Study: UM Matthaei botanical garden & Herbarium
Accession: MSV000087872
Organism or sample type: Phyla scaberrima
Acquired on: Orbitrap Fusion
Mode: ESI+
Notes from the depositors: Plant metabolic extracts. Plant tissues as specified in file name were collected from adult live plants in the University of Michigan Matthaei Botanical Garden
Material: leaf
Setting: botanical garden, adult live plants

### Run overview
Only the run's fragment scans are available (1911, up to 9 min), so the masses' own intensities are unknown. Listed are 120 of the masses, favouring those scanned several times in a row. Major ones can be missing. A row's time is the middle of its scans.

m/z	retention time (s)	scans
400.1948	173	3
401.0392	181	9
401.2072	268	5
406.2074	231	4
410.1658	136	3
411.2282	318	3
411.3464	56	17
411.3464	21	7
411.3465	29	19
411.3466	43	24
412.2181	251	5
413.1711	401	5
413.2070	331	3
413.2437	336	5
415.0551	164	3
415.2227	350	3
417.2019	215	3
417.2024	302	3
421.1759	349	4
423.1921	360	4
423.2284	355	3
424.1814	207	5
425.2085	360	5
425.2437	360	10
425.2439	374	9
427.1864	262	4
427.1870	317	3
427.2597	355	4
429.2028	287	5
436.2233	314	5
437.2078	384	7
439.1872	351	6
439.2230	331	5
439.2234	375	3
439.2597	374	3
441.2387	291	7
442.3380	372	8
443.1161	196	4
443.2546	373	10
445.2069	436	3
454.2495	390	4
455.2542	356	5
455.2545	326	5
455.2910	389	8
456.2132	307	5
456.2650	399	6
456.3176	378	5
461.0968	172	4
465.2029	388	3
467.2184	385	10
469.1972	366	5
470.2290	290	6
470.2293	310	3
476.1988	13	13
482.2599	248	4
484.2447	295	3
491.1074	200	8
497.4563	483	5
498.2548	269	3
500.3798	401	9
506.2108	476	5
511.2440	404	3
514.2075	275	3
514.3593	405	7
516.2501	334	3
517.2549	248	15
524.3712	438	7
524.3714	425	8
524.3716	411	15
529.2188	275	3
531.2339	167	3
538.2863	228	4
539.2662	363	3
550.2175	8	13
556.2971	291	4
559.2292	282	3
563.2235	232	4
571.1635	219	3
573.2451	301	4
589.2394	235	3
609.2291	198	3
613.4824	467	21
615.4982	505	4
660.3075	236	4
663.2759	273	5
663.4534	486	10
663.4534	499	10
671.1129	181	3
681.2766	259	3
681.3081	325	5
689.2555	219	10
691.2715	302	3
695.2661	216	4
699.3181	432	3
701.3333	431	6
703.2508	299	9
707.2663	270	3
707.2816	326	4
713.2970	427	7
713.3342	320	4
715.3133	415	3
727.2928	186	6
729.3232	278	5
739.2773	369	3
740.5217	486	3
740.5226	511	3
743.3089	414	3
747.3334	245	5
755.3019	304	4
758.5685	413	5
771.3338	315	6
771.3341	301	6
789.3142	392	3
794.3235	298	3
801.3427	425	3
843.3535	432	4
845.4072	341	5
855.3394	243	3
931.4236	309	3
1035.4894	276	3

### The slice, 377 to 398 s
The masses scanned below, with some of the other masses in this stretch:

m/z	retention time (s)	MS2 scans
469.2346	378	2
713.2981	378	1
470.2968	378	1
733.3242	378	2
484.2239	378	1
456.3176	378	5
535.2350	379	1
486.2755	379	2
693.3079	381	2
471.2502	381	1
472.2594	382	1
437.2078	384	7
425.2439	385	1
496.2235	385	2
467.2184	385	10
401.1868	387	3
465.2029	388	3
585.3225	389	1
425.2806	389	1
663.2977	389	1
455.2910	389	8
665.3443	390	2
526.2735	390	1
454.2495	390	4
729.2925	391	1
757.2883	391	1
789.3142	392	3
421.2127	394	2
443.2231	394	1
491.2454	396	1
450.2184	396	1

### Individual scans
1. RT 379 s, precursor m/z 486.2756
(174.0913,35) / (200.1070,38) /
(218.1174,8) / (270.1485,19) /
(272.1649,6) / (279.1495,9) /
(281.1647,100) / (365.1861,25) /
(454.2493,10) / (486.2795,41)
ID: Ion C30H36N3O3+, likely [M+H]+ of C30H35N3O3; structure open.
Peaks: 486.2795: C30H36N3O3+ precursor | 454.2493: C29H32N3O2+ (CH4O lost) | 365.1861: C22H25N2O3+ | 281.1647: C18H21N2O+ | 279.1495: C18H19N2O+ | 272.1649: C17H22NO2+ | 270.1485: C17H20NO2+ | 218.1174: C13H16NO2+ | 200.1070: C13H14NO+ | 174.0913: C11H12NO+

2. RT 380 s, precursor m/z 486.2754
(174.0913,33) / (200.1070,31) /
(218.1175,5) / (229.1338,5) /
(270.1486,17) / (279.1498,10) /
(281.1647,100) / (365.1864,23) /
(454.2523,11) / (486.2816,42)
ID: Ion C30H36N3O3+, likely [M+H]+ of C30H35N3O3; structure open.
Peaks: 365.1864: C22H25N2O3+ | 281.1647: C18H21N2O+ | 279.1498: C18H19N2O+ | 270.1486: C17H20NO2+ | 229.1338: C14H17N2O+ | 218.1175: C13H16NO2+ | 200.1070: C13H14NO+ | 174.0913: C11H12NO+

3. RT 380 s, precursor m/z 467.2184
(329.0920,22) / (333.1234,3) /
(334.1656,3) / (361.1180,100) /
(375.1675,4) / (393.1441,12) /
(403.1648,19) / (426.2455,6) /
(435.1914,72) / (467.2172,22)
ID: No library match. Ranked ion formulas (unconfirmed): C26H31N2O6+, score 0.13. Precursor loses CH4O to 435.1914.

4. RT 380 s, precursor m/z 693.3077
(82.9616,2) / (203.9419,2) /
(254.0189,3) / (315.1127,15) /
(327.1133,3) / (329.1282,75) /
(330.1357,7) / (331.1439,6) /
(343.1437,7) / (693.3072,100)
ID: Tentative composition C33H50NaO14+. Another ion of the same compound would help confirm this.

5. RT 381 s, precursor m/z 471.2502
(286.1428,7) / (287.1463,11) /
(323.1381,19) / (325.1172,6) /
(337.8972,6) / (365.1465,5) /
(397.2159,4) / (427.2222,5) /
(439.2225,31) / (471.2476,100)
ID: Ion C22H41NaO7P+, likely [M+Na]+ of C22H41O7P; structure open. A better scan would help confirm this.
Ranked candidates for C22H41O7P [M+Na]+: 0.44 CCCCCC=CCC=CCCCCCCCC(=O)OCC(O)COP(=O)(O)OC | 0.05 CCCCCC=CCC=CCCCCCCCC(=O)OC(CO)COP(=O)(O)OC (in silico) | 0.51 something else
Peaks: 471.2476: C22H41NaO7P+ precursor | 439.2225: C21H37NaO6P+ (CH4O lost) | 427.2222: C20H37NaO6P+ (C2H4O lost) | 325.1172: C14H23NaO5P+ | 323.1381: C15H25NaO4P+

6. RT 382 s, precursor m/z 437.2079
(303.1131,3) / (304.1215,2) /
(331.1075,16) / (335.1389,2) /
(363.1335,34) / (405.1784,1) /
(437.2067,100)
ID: The ion is C25H29N2O5+. A better scan would help confirm this.
Peaks: 437.2067: C25H29N2O5+ precursor | 363.1335: C21H19N2O4+ (C4H10O lost) | 335.1389: C20H19N2O3+ | 303.1131: C19H15N2O2+

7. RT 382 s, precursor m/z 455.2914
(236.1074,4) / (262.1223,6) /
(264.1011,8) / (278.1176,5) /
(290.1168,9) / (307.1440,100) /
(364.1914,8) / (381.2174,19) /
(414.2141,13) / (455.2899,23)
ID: Tentative composition C27H39N2O4+. Some main peaks are unassigned, so the spectrum may be mixed.

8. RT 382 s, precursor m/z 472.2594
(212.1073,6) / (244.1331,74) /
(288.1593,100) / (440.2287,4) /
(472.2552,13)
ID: Tentative composition C29H34N3O3+.
Peaks: 472.2552: C29H34N3O3+ precursor | 288.1593: C17H22NO3+ | 244.1331: C15H18NO2+ | 212.1073: C14H14NO+

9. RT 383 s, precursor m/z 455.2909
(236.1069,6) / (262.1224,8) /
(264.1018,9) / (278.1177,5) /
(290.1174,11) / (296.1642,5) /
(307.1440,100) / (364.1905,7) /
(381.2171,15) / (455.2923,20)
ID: Tentative composition C27H39N2O4+. Some main peaks are unassigned, so the spectrum may be mixed.

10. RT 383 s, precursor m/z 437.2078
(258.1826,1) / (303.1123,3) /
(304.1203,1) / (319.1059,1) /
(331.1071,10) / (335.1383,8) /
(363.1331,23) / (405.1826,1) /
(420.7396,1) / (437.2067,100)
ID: The ion is C25H29N2O5+. A better scan would help confirm this.
Peaks: 437.2067: C25H29N2O5+ precursor | 363.1331: C21H19N2O4+ (C4H10O lost) | 335.1383: C20H19N2O3+ | 303.1123: C19H15N2O2+

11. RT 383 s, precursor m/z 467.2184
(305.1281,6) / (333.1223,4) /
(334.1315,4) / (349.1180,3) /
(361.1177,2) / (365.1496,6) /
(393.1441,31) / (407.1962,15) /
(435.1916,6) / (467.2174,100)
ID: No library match. Ranked ion formulas (unconfirmed): C26H31N2O6+, score 0.35. Precursor loses CH4O to 435.1916.

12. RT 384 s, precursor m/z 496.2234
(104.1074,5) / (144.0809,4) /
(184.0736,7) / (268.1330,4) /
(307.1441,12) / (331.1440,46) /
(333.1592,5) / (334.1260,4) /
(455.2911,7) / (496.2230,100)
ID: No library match. Formula: undetermined. Fragments with one fitting formula: 144.0809 C10H10N+, 104.1074 C5H14NO+.

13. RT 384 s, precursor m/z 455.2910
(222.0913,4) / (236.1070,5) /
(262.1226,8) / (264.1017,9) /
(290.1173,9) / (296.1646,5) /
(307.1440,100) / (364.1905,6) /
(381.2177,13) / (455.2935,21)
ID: Tentative composition C27H39N2O4+. Some main peaks are unassigned, so the spectrum may be mixed.

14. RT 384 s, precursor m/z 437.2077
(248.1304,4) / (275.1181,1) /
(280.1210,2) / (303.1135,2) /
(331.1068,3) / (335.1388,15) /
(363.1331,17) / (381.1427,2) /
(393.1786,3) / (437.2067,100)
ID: The ion is C25H29N2O5+. A better scan would help confirm this.
Peaks: 437.2067: C25H29N2O5+ precursor | 363.1331: C21H19N2O4+ (C4H10O lost) | 335.1388: C20H19N2O3+ | 303.1135: C19H15N2O2+ | 280.1210: C17H16N2O2+• | 275.1181: C18H15N2O+ | 248.1304: C17H16N2+•

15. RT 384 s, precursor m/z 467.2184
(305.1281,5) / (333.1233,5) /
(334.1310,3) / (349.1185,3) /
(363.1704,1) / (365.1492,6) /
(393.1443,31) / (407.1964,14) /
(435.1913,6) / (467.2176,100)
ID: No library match. Ranked ion formulas (unconfirmed): C26H31N2O6+, score 0.41. Precursor loses CH4O to 435.1913, C2H4O2 to 407.1964.

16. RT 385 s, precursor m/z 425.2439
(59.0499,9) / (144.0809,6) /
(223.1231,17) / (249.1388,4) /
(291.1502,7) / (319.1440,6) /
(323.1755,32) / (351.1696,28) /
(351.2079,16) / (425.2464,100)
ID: Ion C25H33N2O4+, likely [M+H]+ of C25H32N2O4; structure open.
Peaks: 425.2464: C25H33N2O4+ precursor | 351.2079: C22H27N2O2+ (C3H6O2 lost) | 351.1696: C21H23N2O3+ (C4H10O lost) | 323.1755: C20H23N2O2+ | 291.1502: C19H19N2O+ | 249.1388: C17H17N2+ | 223.1231: C15H15N2+ | 144.0809: C10H10N+ | 59.0499: C3H7O+

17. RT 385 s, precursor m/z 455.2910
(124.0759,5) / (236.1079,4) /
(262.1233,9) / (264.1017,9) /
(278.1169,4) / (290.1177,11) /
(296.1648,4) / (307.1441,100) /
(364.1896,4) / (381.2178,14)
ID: Tentative composition C27H39N2O4+. Some main peaks are unassigned, so the spectrum may be mixed.

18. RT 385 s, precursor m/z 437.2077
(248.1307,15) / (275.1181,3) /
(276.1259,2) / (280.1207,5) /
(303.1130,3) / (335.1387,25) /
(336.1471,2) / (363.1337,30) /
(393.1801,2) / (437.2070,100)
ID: The ion is C25H29N2O5+. A better scan would help confirm this.
Peaks: 437.2070: C25H29N2O5+ precursor | 393.1801: C23H25N2O4+ (C2H4O lost) | 363.1337: C21H19N2O4+ (C4H10O lost) | 335.1387: C20H19N2O3+ | 303.1130: C19H15N2O2+ | 280.1207: C17H16N2O2+• | 275.1181: C18H15N2O+ | 248.1307: C17H16N2+•

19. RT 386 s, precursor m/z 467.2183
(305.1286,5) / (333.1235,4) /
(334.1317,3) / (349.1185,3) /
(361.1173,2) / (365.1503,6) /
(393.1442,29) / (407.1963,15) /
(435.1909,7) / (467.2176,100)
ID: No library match. Ranked ion formulas (unconfirmed): C26H31N2O6+, score 0.51. If right, neutral C26H30N2O6, [M+H]+. If C26H31N2O6+: fragments: 435.1909 C25H27N2O5+, 407.1963 C24H27N2O4+, 393.1442 C22H21N2O5+, 365.1503 C21H21N2O4+, 349.1185 C20H17N2O4+, 333.1235 C20H17N2O3+, 305.1286 C19H17N2O2+. Precursor loses C2H4O2 to 407.1963.

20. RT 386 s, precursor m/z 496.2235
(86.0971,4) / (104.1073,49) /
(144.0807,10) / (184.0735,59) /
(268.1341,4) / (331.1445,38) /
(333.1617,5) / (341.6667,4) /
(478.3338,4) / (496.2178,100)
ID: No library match. Formula: undetermined. Fragments with one fitting formula: 144.0807 C10H10N+, 104.1073 C5H14NO+.

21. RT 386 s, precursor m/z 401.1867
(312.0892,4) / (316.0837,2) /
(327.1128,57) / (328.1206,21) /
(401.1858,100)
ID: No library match. Ranked ion formulas (unconfirmed): C25H25N2O3+, score 0.40.

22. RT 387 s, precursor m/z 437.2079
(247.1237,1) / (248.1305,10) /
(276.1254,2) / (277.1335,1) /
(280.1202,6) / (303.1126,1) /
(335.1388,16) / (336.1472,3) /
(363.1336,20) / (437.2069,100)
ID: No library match. Ranked ion formulas (unconfirmed): C25H29N2O5+, score 0.35.

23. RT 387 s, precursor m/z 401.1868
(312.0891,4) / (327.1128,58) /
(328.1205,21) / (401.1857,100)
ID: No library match. Ranked ion formulas (unconfirmed): C25H25N2O3+, score 0.42.

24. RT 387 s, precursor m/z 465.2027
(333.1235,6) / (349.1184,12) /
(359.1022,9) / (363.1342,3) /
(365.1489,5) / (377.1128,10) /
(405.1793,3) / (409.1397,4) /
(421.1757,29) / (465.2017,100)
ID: Tentative composition C26H29N2O6+. A better scan would help confirm this.
Peaks: 465.2017: C26H29N2O6+ precursor | 421.1757: C24H25N2O5+ (C2H4O lost) | 409.1397: C22H21N2O6+ (C4H8 lost) | 377.1128: C21H17N2O5+ (C5H12O lost) | 365.1489: C21H21N2O4+ | 363.1342: C21H19N2O4+ | 349.1184: C20H17N2O4+ | 333.1235: C20H17N2O3+

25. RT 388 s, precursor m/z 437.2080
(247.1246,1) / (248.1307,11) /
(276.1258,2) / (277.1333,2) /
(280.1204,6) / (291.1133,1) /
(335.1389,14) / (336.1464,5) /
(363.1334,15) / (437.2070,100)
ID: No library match. Ranked ion formulas (unconfirmed): C25H29N2O5+, score 0.22.

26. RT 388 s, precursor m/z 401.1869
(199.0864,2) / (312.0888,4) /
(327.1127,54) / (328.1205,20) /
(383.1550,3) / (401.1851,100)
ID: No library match. Ranked ion formulas (unconfirmed): C25H25N2O3+, score 0.22.

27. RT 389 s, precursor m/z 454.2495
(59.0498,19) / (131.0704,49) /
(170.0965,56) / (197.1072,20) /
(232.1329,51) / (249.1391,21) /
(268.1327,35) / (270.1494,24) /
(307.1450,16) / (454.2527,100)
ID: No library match. Formula: undetermined. Fragments with one fitting formula: 170.0965 C12H12N+, 131.0704 C6H11O3+.

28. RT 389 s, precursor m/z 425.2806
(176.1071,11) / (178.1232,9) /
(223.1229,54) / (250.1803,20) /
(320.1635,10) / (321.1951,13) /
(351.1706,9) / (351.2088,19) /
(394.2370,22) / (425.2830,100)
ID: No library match. Ranked ion formulas (unconfirmed): C26H37N2O3+, score 0.35.

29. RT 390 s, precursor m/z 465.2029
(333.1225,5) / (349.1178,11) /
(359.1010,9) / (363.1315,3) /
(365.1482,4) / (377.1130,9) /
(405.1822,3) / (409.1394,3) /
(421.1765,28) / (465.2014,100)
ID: Tentative composition C26H29N2O6+. A better scan would help confirm this.
Peaks: 465.2014: C26H29N2O6+ precursor | 421.1765: C24H25N2O5+ (C2H4O lost) | 409.1394: C22H21N2O6+ (C4H8 lost) | 405.1822: C24H25N2O4+ (C2H4O2 lost) | 377.1130: C21H17N2O5+ (C5H12O lost) | 349.1178: C20H17N2O4+

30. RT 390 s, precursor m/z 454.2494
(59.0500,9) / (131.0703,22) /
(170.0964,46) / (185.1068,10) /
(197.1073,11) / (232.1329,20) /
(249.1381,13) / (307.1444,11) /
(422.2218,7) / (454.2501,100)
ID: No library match. Formula: undetermined. Fragments with one fitting formula: 170.0964 C12H12N+, 131.0703 C6H11O3+.

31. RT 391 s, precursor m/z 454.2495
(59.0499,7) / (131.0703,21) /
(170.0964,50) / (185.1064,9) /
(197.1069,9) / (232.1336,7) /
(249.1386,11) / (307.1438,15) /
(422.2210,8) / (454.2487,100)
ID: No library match. Formula: undetermined. Fragments with one fitting formula: 170.0964 C12H12N+, 131.0703 C6H11O3+.

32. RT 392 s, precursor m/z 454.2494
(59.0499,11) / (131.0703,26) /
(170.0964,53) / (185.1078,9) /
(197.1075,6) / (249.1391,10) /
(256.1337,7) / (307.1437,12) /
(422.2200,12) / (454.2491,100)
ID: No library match. Formula: undetermined. Fragments with one fitting formula: 170.0964 C12H12N+, 131.0703 C6H11O3+.

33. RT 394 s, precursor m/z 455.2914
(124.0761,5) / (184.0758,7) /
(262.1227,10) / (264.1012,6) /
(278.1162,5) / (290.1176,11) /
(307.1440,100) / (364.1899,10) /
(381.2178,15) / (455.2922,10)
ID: Tentative composition C27H39N2O4+. Some main peaks are unassigned, so the spectrum may be mixed.

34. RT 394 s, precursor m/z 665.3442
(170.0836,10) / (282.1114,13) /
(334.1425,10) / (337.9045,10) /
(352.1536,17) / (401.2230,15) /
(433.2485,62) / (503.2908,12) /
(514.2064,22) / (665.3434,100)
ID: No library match. Formula: undetermined. Precursor loses C6H10O5 to 503.2908.

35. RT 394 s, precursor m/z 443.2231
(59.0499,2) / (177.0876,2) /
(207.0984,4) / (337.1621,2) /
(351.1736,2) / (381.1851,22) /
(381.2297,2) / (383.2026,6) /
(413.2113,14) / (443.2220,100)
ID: [M+Na]+ of C16H32N6O7; a weak lead is COCOCN(COC)c1nc(N(COC)COC)nc(N(COC)COC)n1 or something close to it. Class: Organonitrogen compounds.
Ranked candidates for C16H32N6O7 [M+Na]+: 0.27 COCOCN(COC)c1nc(N(COC)COC)nc(N(COC)COC)n1 | 0.12 COCN(COC)c1nc(N(COC)COC)nc(N(COC)COCCO)n1 (in silico) | 0.61 something else
Peaks: 443.2220: C16H32N6NaO7+ precursor | 413.2113: C15H30N6NaO6+ (CH2O lost) | 381.1851: C14H26N6NaO5+ (C2H6O2 lost) | 337.1621: C14H21N6O4+ | 59.0499: C3H7O+

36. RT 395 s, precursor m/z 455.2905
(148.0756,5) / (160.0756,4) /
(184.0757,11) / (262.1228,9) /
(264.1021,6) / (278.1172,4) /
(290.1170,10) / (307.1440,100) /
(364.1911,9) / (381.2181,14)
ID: Tentative composition C27H39N2O4+. Some main peaks are unassigned, so the spectrum may be mixed.

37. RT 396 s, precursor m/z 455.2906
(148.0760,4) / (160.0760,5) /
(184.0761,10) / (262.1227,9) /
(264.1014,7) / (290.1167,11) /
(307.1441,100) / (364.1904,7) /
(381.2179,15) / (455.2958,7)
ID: Tentative composition C27H39N2O4+. Some main peaks are unassigned, so the spectrum may be mixed.

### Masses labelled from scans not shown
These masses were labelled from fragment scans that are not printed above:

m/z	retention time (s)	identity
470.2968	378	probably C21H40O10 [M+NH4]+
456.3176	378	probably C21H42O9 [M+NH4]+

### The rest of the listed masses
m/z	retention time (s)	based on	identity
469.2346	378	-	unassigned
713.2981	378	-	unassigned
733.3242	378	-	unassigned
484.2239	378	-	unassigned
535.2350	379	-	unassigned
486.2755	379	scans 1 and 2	probably C30H35N3O3 [M+H]+
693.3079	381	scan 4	tentatively C33H50NaO14+
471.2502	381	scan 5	probably C22H41O7P [M+Na]+
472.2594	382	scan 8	tentatively C29H34N3O3+
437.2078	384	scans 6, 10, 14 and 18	probably C25H29N2O5+
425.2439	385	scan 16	probably C25H32N2O4 [M+H]+
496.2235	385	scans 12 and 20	unassigned
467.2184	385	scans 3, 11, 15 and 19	unassigned
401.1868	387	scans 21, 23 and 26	unassigned
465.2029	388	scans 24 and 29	tentatively C26H29N2O6+
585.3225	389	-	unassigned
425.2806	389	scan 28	unassigned
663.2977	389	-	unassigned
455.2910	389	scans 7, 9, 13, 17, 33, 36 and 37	tentatively C27H39N2O4+ (the spectrum may be mixed)
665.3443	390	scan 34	unassigned
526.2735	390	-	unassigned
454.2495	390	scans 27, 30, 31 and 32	unassigned
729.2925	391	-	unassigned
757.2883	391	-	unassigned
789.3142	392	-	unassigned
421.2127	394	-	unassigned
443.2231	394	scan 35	tentatively COCOCN(COC)c1nc(N(COC)COC)nc(N(COC)COC)n1 or an isomer, C16H32N6O7 [M+Na]+, usually a lab contaminant
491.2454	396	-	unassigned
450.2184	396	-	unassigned